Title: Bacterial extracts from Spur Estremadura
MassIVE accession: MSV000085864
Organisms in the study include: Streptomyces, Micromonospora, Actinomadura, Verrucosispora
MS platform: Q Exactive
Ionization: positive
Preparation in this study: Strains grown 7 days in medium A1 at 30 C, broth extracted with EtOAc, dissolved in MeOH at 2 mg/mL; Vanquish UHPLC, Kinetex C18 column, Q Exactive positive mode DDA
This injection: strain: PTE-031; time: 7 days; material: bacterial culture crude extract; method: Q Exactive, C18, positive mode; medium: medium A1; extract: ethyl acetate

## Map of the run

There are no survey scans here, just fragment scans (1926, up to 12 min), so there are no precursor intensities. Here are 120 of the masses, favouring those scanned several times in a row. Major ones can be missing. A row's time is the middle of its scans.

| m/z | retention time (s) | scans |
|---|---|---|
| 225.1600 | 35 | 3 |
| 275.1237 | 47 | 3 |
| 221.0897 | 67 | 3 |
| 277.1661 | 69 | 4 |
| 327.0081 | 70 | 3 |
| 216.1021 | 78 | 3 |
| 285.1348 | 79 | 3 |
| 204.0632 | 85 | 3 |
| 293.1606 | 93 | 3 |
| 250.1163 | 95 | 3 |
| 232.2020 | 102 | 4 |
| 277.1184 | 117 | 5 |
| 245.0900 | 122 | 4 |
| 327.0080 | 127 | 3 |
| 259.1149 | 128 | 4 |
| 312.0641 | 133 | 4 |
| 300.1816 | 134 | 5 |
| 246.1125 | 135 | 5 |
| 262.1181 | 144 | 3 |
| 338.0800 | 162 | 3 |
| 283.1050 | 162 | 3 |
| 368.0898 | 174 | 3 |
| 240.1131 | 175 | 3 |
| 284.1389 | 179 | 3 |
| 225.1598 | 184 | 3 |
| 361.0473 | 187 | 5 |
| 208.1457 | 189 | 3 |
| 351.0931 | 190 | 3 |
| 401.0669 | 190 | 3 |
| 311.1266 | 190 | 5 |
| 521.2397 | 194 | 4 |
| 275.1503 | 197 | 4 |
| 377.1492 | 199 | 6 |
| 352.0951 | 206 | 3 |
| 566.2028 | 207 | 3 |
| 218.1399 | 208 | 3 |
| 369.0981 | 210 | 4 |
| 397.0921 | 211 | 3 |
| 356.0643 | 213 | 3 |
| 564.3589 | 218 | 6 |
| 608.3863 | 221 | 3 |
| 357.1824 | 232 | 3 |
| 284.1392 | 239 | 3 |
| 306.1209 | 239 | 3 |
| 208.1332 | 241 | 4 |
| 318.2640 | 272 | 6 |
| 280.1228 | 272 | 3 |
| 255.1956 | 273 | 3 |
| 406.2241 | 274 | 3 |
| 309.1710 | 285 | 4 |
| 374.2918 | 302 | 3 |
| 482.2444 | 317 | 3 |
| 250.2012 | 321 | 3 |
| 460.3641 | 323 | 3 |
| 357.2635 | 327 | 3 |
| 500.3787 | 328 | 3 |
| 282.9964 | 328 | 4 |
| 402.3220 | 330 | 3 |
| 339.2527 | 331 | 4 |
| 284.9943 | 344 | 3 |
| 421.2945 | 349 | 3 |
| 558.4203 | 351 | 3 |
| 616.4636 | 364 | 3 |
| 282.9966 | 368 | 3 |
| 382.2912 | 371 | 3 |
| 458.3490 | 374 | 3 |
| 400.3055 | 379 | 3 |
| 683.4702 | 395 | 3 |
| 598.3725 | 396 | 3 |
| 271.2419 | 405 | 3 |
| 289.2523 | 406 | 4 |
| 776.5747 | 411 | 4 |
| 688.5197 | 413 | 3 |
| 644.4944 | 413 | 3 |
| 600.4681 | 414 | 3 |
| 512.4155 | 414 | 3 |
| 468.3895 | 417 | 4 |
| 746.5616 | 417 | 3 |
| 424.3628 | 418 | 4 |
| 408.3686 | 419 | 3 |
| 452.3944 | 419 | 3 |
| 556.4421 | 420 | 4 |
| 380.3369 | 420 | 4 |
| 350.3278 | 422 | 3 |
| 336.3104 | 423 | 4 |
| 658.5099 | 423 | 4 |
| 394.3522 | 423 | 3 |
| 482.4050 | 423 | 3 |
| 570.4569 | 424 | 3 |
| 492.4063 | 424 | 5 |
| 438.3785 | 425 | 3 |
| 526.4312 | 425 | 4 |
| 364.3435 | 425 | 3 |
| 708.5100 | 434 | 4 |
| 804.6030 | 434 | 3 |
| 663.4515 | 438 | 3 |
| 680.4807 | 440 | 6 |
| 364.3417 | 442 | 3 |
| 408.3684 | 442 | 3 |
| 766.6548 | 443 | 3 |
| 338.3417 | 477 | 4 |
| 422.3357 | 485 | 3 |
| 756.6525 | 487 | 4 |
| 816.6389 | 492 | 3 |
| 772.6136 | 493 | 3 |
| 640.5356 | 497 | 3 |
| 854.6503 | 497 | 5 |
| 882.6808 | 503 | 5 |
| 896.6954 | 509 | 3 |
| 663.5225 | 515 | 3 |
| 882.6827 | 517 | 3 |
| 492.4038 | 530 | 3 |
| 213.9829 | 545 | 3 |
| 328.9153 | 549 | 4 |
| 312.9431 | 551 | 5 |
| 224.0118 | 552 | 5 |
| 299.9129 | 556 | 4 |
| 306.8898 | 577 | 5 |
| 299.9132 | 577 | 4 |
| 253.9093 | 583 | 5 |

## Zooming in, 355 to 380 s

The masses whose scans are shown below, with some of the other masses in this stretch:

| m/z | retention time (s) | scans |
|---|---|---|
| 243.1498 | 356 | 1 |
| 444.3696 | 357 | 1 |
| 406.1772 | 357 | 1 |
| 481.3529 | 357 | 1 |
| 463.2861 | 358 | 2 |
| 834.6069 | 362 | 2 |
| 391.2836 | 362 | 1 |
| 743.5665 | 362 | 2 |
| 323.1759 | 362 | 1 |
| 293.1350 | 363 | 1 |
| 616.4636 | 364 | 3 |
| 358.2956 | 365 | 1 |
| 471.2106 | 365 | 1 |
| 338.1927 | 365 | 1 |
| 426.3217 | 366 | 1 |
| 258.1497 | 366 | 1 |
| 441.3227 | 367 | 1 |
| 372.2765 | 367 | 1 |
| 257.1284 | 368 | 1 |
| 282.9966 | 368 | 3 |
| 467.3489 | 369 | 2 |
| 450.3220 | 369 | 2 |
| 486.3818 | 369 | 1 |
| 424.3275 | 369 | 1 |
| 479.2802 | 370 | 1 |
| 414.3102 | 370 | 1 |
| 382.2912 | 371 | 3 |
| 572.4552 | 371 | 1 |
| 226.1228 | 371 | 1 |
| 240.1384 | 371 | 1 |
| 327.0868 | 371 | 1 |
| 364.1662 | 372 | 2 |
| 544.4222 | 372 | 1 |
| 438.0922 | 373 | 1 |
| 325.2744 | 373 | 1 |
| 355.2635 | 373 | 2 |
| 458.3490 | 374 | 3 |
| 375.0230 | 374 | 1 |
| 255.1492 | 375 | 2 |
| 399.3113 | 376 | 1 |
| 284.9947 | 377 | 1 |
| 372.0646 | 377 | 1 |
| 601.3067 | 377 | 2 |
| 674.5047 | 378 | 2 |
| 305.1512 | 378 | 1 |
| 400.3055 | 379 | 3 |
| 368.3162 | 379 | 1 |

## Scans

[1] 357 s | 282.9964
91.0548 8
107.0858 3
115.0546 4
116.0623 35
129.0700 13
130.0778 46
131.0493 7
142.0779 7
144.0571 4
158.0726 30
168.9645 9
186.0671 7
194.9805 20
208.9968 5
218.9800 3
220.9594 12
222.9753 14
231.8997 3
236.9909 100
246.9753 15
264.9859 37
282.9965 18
Likely formula C12H11BrO3 ([M+H]+, ion C12H12BrO3+). Estimated probability 0.98.
Assigned peaks: 282.9965 C12H12BrO3+ (precursor); 264.9859 C12H10BrO2+ loss of H2O; 246.9753 C12H8BrO+ loss of 2 H2O; 236.9909 C11H10BrO+ loss of CH2O2; 222.9753 C10H8BrO+ loss of C2H4O2; 220.9594 C10H6BrO+ loss of C2H6O2; 208.9968 C10H10Br+ loss of C2H2O3; 194.9805 C9H8Br+ loss of C3H4O3; 168.9645 C7H6Br+ loss of C5H6O3; 158.0726 C11H10O+•; 131.0493 C9H7O+ loss of C3H5BrO2; 130.0778 C10H10+•; 129.0700 C10H9+ loss of C2H3BrO3; 116.0623 C9H8+•; 115.0546 C9H7+ loss of C3H5BrO3; 91.0548 C7H7+ loss of C5H5BrO3

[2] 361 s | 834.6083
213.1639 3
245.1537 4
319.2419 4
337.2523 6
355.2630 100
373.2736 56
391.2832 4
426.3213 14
Composition C48H84NO10+; not identified further. Estimated probability 0.95.
Assigned peaks: 426.3213 C24H44NO5+; 373.2736 C24H37O3+; 355.2630 C24H35O2+; 337.2523 C24H33O+

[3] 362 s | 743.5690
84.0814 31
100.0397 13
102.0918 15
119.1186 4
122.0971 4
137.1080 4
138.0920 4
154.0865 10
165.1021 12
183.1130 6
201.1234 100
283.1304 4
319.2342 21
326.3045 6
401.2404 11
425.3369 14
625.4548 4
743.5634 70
Likely formula C38H74N6O8 ([M+H]+, ion C38H75N6O8+). Estimated probability 0.95. Class: Fatty Acyls.
Assigned peaks: 743.5634 C38H75N6O8+ (precursor); 425.3369 C24H45N2O4+; 401.2404 C18H33N4O6+; 326.3045 C20H40NO2+; 319.2342 C14H31N4O4+; 201.1234 C9H17N2O3+; 183.1130 C9H15N2O2+; 165.1021 C9H13N2O+; 154.0865 C8H12NO2+; 102.0918 C5H12NO+; 100.0397 C4H6NO2+; 84.0814 C5H10N+

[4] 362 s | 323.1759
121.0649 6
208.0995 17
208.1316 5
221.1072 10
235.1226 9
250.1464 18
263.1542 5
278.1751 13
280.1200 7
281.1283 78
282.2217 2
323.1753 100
Likely formula C20H22N2O2 ([M+H]+, ion C20H23N2O2+). Estimated probability 0.82.
Assigned peaks: 323.1753 C20H23N2O2+ (precursor); 281.1283 C17H17N2O2+ loss of C3H6; 263.1542 C18H19N2+ loss of C2H4O2; 250.1464 C17H18N2+•; 235.1226 C16H15N2+ loss of C4H8O2; 221.1072 C15H13N2+ loss of C5H10O2; 208.0995 C14H12N2+•; 121.0649 C8H9O+

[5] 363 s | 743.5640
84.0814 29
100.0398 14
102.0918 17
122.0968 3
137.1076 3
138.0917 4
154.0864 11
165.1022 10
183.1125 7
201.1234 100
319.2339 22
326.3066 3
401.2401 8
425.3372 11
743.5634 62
Likely formula C38H74N6O8 ([M+H]+, ion C38H75N6O8+). Estimated probability 0.96.
Assigned peaks: 743.5634 C38H75N6O8+ (precursor); 425.3372 C24H45N2O4+; 401.2401 C18H33N4O6+; 319.2339 C14H31N4O4+; 201.1234 C9H17N2O3+; 183.1125 C9H15N2O2+; 165.1022 C9H13N2O+; 154.0864 C8H12NO2+; 138.0917 C8H12NO+; 102.0918 C5H12NO+; 100.0398 C4H6NO2+; 84.0814 C5H10N+

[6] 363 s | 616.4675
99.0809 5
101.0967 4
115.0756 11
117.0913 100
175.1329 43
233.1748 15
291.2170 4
[M+NH4]+ of C30H62O11: PPG (10), CC(O)COC(C)COC(C)COC(C)COC(C)COC(C)COC(C)COC(C)COC(C)COC(C)CO, or an isomer much like it. Estimated probability 0.95. Class: Organooxygen compounds.
Ranked candidates for C30H62O11 [M+NH4]+: PPG (10), CC(O)COC(C)COC(C)COC(C)COC(C)COC(C)COC(C)COC(C)COC(C)COC(C)CO: 0.48; CC(O)COC(C)COC(C)COC(C)COC(C)COCC(C)OCC(C)OCC(C)OCC(C)OCC(C)O: 0.10; something else: 0.42
Assigned peaks: 233.1748 C12H25O4+; 175.1329 C9H19O3+; 117.0913 C6H13O2+; 115.0756 C6H11O2+; 99.0809 C6H11O+

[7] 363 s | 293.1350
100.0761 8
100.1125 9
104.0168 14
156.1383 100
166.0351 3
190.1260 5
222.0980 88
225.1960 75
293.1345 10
Small ions: 100.1125 C6H14N+, 100.0761 C5H10NO+. Formula: undetermined. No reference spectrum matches.

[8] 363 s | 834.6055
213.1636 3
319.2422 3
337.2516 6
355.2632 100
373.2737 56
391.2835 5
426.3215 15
Composition C48H84NO10+; not identified further. Estimated probability 0.95.
Assigned peaks: 426.3215 C24H44NO5+; 391.2835 C24H39O4+; 373.2737 C24H37O3+; 355.2632 C24H35O2+; 337.2516 C24H33O+

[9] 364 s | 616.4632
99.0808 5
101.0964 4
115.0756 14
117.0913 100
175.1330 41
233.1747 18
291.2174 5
[M+NH4]+ of C30H62O11: PPG (10), CC(O)COC(C)COC(C)COC(C)COC(C)COC(C)COC(C)COC(C)COC(C)COC(C)CO, or an isomer much like it. Estimated probability 0.95. Class: Organooxygen compounds.
Ranked candidates for C30H62O11 [M+NH4]+: PPG (10), CC(O)COC(C)COC(C)COC(C)COC(C)COC(C)COC(C)COC(C)COC(C)COC(C)CO: 0.48; CC(O)COC(C)COC(C)COC(C)COC(C)COCC(C)OCC(C)OCC(C)OCC(C)OCC(C)O: 0.10; something else: 0.42
Assigned peaks: 291.2174 C15H31O5+; 233.1747 C12H25O4+; 175.1330 C9H19O3+; 117.0913 C6H13O2+; 115.0756 C6H11O2+; 101.0964 C6H13O+; 99.0808 C6H11O+

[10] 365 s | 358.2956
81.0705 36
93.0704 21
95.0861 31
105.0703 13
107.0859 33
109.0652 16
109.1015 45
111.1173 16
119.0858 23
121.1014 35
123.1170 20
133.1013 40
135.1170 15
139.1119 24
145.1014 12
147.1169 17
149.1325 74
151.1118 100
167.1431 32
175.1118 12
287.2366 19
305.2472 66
Likely formula C20H36O4 ([M+NH4]+, ion C20H40NO4+). Estimated probability 0.92.
Assigned peaks: 305.2472 C20H33O2+ loss of 2 H2O + NH3; 287.2366 C20H31O+; 175.1118 C12H15O+; 167.1431 C11H19O+ loss of C9H21NO3; 151.1118 C10H15O+; 149.1325 C11H17+; 147.1169 C11H15+; 145.1014 C11H13+; 139.1119 C9H15O+; 135.1170 C10H15+; 133.1013 C10H13+; 123.1170 C9H15+; 121.1014 C9H13+; 119.0858 C9H11+; 111.1173 C8H15+; 109.1015 C8H13+; 109.0652 C7H9O+; 107.0859 C8H11+; 105.0703 C8H9+; 95.0861 C7H11+; 93.0704 C7H9+; 81.0705 C6H9+

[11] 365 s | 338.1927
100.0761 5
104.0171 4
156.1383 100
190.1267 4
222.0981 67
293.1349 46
Losses from the precursor: C2H7N to 293.1349. Small ions: 100.0761 C5H10NO+. Formula candidates: C13H28N3O7+ 0.15. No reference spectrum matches.

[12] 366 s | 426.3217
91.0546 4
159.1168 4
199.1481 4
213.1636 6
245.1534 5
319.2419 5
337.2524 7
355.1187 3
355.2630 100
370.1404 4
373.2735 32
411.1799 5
Level 2: cholic acid | C24H40O5 | [M+NH4]+ | CC(CCC(=O)O)C1CCC2C3C(O)CC4CC(O)CCC4(C)C3CC(O)C12C.
Assigned peaks: 373.2735 C24H37O3+ loss of 2 H2O + NH3; 355.2630 C24H35O2+; 337.2524 C24H33O+; 213.1636 C16H21+; 199.1481 C15H19+; 159.1168 C12H15+; 91.0546 C7H7+

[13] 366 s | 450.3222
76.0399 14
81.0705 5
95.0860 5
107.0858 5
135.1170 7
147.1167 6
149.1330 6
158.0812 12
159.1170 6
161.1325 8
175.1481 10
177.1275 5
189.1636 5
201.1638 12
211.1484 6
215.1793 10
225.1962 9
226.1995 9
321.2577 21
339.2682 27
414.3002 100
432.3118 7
Level 2: Glycoursodeoxycholic acid | C26H43NO5 | [M+H]+ | CC(CCC(=O)NCC(=O)O)C1CCC2C3C(O)CC4CC(O)CCC4(C)C3CCC12C The isomer glycodeoxycholic acid (CC(CCC(=O)NCC(=O)O)C1CCC2C3CCC4CC(O)CCC4(C)C3CC(O)C12C) fits about as well.
Assigned peaks: 432.3118 C26H42NO4+ loss of H2O; 414.3002 C26H40NO3+ loss of 2 H2O; 339.2682 C24H35O+; 321.2577 C24H33+; 215.1793 C16H23+; 211.1484 C16H19+; 201.1638 C15H21+; 189.1636 C14H21+; 177.1275 C12H17O+; 175.1481 C13H19+; 161.1325 C12H17+; 159.1170 C12H15+; 158.0812 C7H12NO3+; 149.1330 C11H17+; 147.1167 C11H15+; 135.1170 C10H15+; 107.0858 C8H11+; 95.0860 C7H11+; 81.0705 C6H9+; 76.0399 C2H6NO2+

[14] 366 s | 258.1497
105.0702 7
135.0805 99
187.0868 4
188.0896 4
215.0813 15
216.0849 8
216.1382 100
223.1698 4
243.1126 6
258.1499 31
Composition C16H20NO2+; not identified further. Estimated probability 0.98.
Assigned peaks: 258.1499 C16H20NO2+ (precursor); 216.1382 C14H18NO+ loss of C2H2O; 135.0805 C9H11O+ loss of C7H9NO; 105.0702 C8H9+ loss of C8H11NO2

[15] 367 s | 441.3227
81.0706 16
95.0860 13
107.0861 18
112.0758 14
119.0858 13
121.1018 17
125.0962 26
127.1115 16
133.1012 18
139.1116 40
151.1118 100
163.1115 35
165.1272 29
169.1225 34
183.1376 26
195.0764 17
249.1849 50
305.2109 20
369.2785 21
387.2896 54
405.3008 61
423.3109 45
Losses from the precursor: H2O to 423.3109, 2 H2O to 405.3008, 3 H2O to 387.2896. Small ions: 133.1012 C10H13+, 121.1018 C9H13+, 119.0858 C9H11+, 107.0861 C8H11+, 95.0860 C7H11+, 81.0706 C6H9+. Formula: undetermined. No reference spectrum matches.

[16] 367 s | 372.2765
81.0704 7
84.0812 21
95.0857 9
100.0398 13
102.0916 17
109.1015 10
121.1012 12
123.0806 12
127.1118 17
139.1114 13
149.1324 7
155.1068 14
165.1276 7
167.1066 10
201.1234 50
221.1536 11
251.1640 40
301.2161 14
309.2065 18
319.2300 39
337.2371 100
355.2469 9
Best ion formula, uncertain: C20H38NO5+. A better scan would help confirm this. Estimated probability 0.68.
Assigned peaks: 355.2469 C20H35O5+ loss of NH3; 337.2371 C20H33O4+ loss of H2O + NH3; 309.2065 C18H29O4+; 301.2161 C20H29O2+; 167.1066 C10H15O2+; 165.1276 C11H17O+; 155.1068 C9H15O2+; 149.1324 C11H17+; 139.1114 C9H15O+; 127.1118 C8H15O+; 123.0806 C8H11O+; 121.1012 C9H13+; 109.1015 C8H13+; 95.0857 C7H11+; 81.0704 C6H9+

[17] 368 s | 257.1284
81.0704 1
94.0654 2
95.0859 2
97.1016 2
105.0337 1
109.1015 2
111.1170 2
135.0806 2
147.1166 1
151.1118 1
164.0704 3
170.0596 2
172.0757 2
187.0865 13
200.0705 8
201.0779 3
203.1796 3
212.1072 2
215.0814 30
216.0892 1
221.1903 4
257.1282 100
Level 3: C15H16N2O2 | [M+H]+ | IPPD-Q or isomer | N(C1=CC(=O)C(NC(C)C)=CC1=O)c1ccccc1.
Assigned peaks: 257.1282 C15H17N2O2+ (precursor); 215.0814 C12H11N2O2+ loss of C3H6; 200.0705 C12H10NO2+ loss of C3H7N; 187.0865 C11H11N2O+ loss of C4H6O; 172.0757 C11H10NO+ loss of C4H7NO; 170.0596 C11H8NO+ loss of C4H9NO; 164.0704 C9H10NO2+ loss of C6H7N; 94.0654 C6H8N+ loss of C9H9NO2

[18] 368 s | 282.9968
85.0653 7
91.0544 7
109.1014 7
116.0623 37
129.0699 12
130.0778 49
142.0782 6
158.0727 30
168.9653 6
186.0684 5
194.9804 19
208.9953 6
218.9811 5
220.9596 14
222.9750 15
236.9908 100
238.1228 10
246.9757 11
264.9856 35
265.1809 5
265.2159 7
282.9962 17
Likely formula C12H11BrO3 ([M+H]+, ion C12H12BrO3+). Estimated probability 0.97.
Assigned peaks: 282.9962 C12H12BrO3+ (precursor); 264.9856 C12H10BrO2+ loss of H2O; 246.9757 C12H8BrO+ loss of 2 H2O; 236.9908 C11H10BrO+ loss of CH2O2; 222.9750 C10H8BrO+ loss of C2H4O2; 220.9596 C10H6BrO+ loss of C2H6O2; 218.9811 C11H8Br+ loss of CH2O2 + H2O; 208.9953 C10H10Br+ loss of C2H2O3; 194.9804 C9H8Br+ loss of C3H4O3; 168.9653 C7H6Br+ loss of C5H6O3; 158.0727 C11H10O+•; 130.0778 C10H10+•; 129.0699 C10H9+ loss of C2H3BrO3; 116.0623 C9H8+•; 91.0544 C7H7+ loss of C5H5BrO3; 85.0653 C5H9O+ loss of C7H3BrO2

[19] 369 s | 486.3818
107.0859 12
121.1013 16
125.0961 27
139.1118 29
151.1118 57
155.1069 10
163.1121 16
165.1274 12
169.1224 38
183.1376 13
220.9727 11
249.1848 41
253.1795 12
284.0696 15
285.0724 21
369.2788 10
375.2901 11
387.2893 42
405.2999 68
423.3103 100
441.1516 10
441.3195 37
Small ions: 121.1013 C9H13+, 107.0859 C8H11+. Formula candidates: C27H52NO6+ 0.26. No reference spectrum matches.

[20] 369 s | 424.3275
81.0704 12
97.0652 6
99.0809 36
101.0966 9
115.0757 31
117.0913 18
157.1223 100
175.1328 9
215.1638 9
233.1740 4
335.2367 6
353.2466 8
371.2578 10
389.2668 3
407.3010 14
[M+NH4]+ of C21H42O7; best candidate, uncertain: C=CCOCC(C)OCC(C)OCC(C)OCC(C)OCC(C)OCC(C)O. Estimated probability 0.62. Class: Organooxygen compounds.
Ranked candidates for C21H42O7 [M+NH4]+: C=CCOCC(C)OCC(C)OCC(C)OCC(C)OCC(C)OCC(C)O: 0.62; something else: 0.38
Assigned peaks: 407.3010 C21H43O7+ loss of NH3; 215.1638 C12H23O3+; 175.1328 C9H19O3+; 157.1223 C9H17O2+; 117.0913 C6H13O2+; 115.0757 C6H11O2+; 101.0966 C6H13O+; 99.0809 C6H11O+; 97.0652 C6H9O+; 81.0704 C6H9+

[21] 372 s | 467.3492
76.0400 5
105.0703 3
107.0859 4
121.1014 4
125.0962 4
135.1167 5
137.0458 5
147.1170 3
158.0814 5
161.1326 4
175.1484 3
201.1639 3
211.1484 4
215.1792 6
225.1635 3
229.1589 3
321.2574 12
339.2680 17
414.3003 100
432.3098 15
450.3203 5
Comes out with scan 13, and the two masses fit one molecule, C26H43NO5, as [M+H]+ there and [M+NH4]+ here. Tentative: Glycoursodeoxycholic acid (C26H43NO5, [M+NH4]+), CC(CCC(=O)NCC(=O)O)C1CCC2C3C(O)CC4CC(O)CCC4(C)C3CCC12C, or a close isomer. Class: Lipids and lipid-like molecules > Steroids and steroid derivatives.
Assigned peaks: 450.3203 C26H44NO5+ loss of NH3; 432.3098 C26H42NO4+ loss of H2O + NH3; 414.3003 C26H40NO3+ loss of 2 H2O + NH3; 339.2680 C24H35O+; 321.2574 C24H33+; 215.1792 C16H23+; 211.1484 C16H19+; 201.1639 C15H21+; 175.1484 C13H19+; 161.1326 C12H17+; 158.0814 C7H12NO3+; 147.1170 C11H15+; 76.0400 C2H6NO2+

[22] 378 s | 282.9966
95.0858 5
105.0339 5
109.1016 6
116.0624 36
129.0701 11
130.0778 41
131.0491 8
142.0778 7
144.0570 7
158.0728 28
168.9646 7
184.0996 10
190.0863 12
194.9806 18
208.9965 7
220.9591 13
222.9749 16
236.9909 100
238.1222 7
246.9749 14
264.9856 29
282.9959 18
Likely formula C12H11BrO3 ([M+H]+, ion C12H12BrO3+). Estimated probability 0.97.
Assigned peaks: 282.9959 C12H12BrO3+ (precursor); 264.9856 C12H10BrO2+ loss of H2O; 246.9749 C12H8BrO+ loss of 2 H2O; 236.9909 C11H10BrO+ loss of CH2O2; 222.9749 C10H8BrO+ loss of C2H4O2; 220.9591 C10H6BrO+ loss of C2H6O2; 208.9965 C10H10Br+ loss of C2H2O3; 194.9806 C9H8Br+ loss of C3H4O3; 168.9646 C7H6Br+ loss of C5H6O3; 158.0728 C11H10O+•; 131.0491 C9H7O+ loss of C3H5BrO2; 130.0778 C10H10+•; 129.0701 C10H9+ loss of C2H3BrO3; 116.0624 C9H8+•; 105.0339 C7H5O+ loss of C5H7BrO2

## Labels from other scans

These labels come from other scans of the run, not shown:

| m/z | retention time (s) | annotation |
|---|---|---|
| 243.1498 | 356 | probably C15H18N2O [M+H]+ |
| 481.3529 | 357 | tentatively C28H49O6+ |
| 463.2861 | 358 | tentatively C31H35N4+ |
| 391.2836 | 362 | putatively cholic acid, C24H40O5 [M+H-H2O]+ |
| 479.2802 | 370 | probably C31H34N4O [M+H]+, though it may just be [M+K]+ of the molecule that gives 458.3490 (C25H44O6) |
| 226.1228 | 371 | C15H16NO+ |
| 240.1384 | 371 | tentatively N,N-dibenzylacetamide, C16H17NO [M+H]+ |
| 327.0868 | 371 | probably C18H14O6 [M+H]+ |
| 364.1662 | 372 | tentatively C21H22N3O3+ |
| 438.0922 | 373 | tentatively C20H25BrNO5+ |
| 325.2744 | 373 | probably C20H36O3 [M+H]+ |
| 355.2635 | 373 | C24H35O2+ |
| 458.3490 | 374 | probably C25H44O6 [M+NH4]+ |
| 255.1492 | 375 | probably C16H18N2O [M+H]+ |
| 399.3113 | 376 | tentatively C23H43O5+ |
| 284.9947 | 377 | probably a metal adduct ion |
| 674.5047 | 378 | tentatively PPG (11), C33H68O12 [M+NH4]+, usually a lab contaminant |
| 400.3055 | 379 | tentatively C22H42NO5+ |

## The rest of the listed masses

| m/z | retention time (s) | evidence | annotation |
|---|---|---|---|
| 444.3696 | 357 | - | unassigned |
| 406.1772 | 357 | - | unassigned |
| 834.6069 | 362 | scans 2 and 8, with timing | probably [2M+NH4]+ of the molecule that gives 426.3217 (putatively cholic acid) |
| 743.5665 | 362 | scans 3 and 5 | probably C38H74N6O8 [M+H]+ |
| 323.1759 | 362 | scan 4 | probably C20H22N2O2 [M+H]+ |
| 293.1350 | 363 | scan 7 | unassigned |
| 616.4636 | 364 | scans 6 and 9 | PPG (10) or an isomer, C30H62O11 [M+NH4]+, usually a lab contaminant |
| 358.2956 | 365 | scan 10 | probably C20H36O4 [M+NH4]+ |
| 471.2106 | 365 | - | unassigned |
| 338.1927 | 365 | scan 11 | unassigned |
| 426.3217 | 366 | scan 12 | putatively cholic acid, C24H40O5 [M+NH4]+ |
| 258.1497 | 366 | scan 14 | C16H20NO2+ |
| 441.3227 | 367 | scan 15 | unassigned |
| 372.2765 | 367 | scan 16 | tentatively C20H38NO5+ |
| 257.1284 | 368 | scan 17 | tentatively IPPD-Q or an isomer, C15H16N2O2 [M+H]+, usually a lab contaminant |
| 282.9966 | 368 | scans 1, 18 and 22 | probably C12H11BrO3 [M+H]+ |
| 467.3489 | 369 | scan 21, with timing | probably [M+NH4]+ of the molecule that gives 450.3220 (putatively Glycoursodeoxycholic acid or an isomer) |
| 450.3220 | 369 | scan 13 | putatively Glycoursodeoxycholic acid or an isomer, C26H43NO5 [M+H]+ |
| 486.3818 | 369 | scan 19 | unassigned |
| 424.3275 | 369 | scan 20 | tentatively C=CCOCC(C)OCC(C)OCC(C)OCC(C)OCC(C)OCC(C)O, C21H42O7 [M+NH4]+, usually a lab contaminant |
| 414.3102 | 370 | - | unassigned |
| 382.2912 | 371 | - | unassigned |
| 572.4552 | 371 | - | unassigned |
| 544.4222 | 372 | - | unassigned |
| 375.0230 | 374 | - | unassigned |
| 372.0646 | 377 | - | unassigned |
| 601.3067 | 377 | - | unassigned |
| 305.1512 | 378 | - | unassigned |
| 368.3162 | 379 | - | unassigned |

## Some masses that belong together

- At 366 s, 2 masses probably come from one molecule, putatively cholic acid (C24H40O5): 426.3217 [M+NH4]+ and 834.6069 [2M+NH4]+.
- At 369 s, 2 masses probably come from one molecule, putatively Glycoursodeoxycholic acid or an isomer (C26H43NO5): 450.3220 [M+H]+ and 467.3489 [M+NH4]+.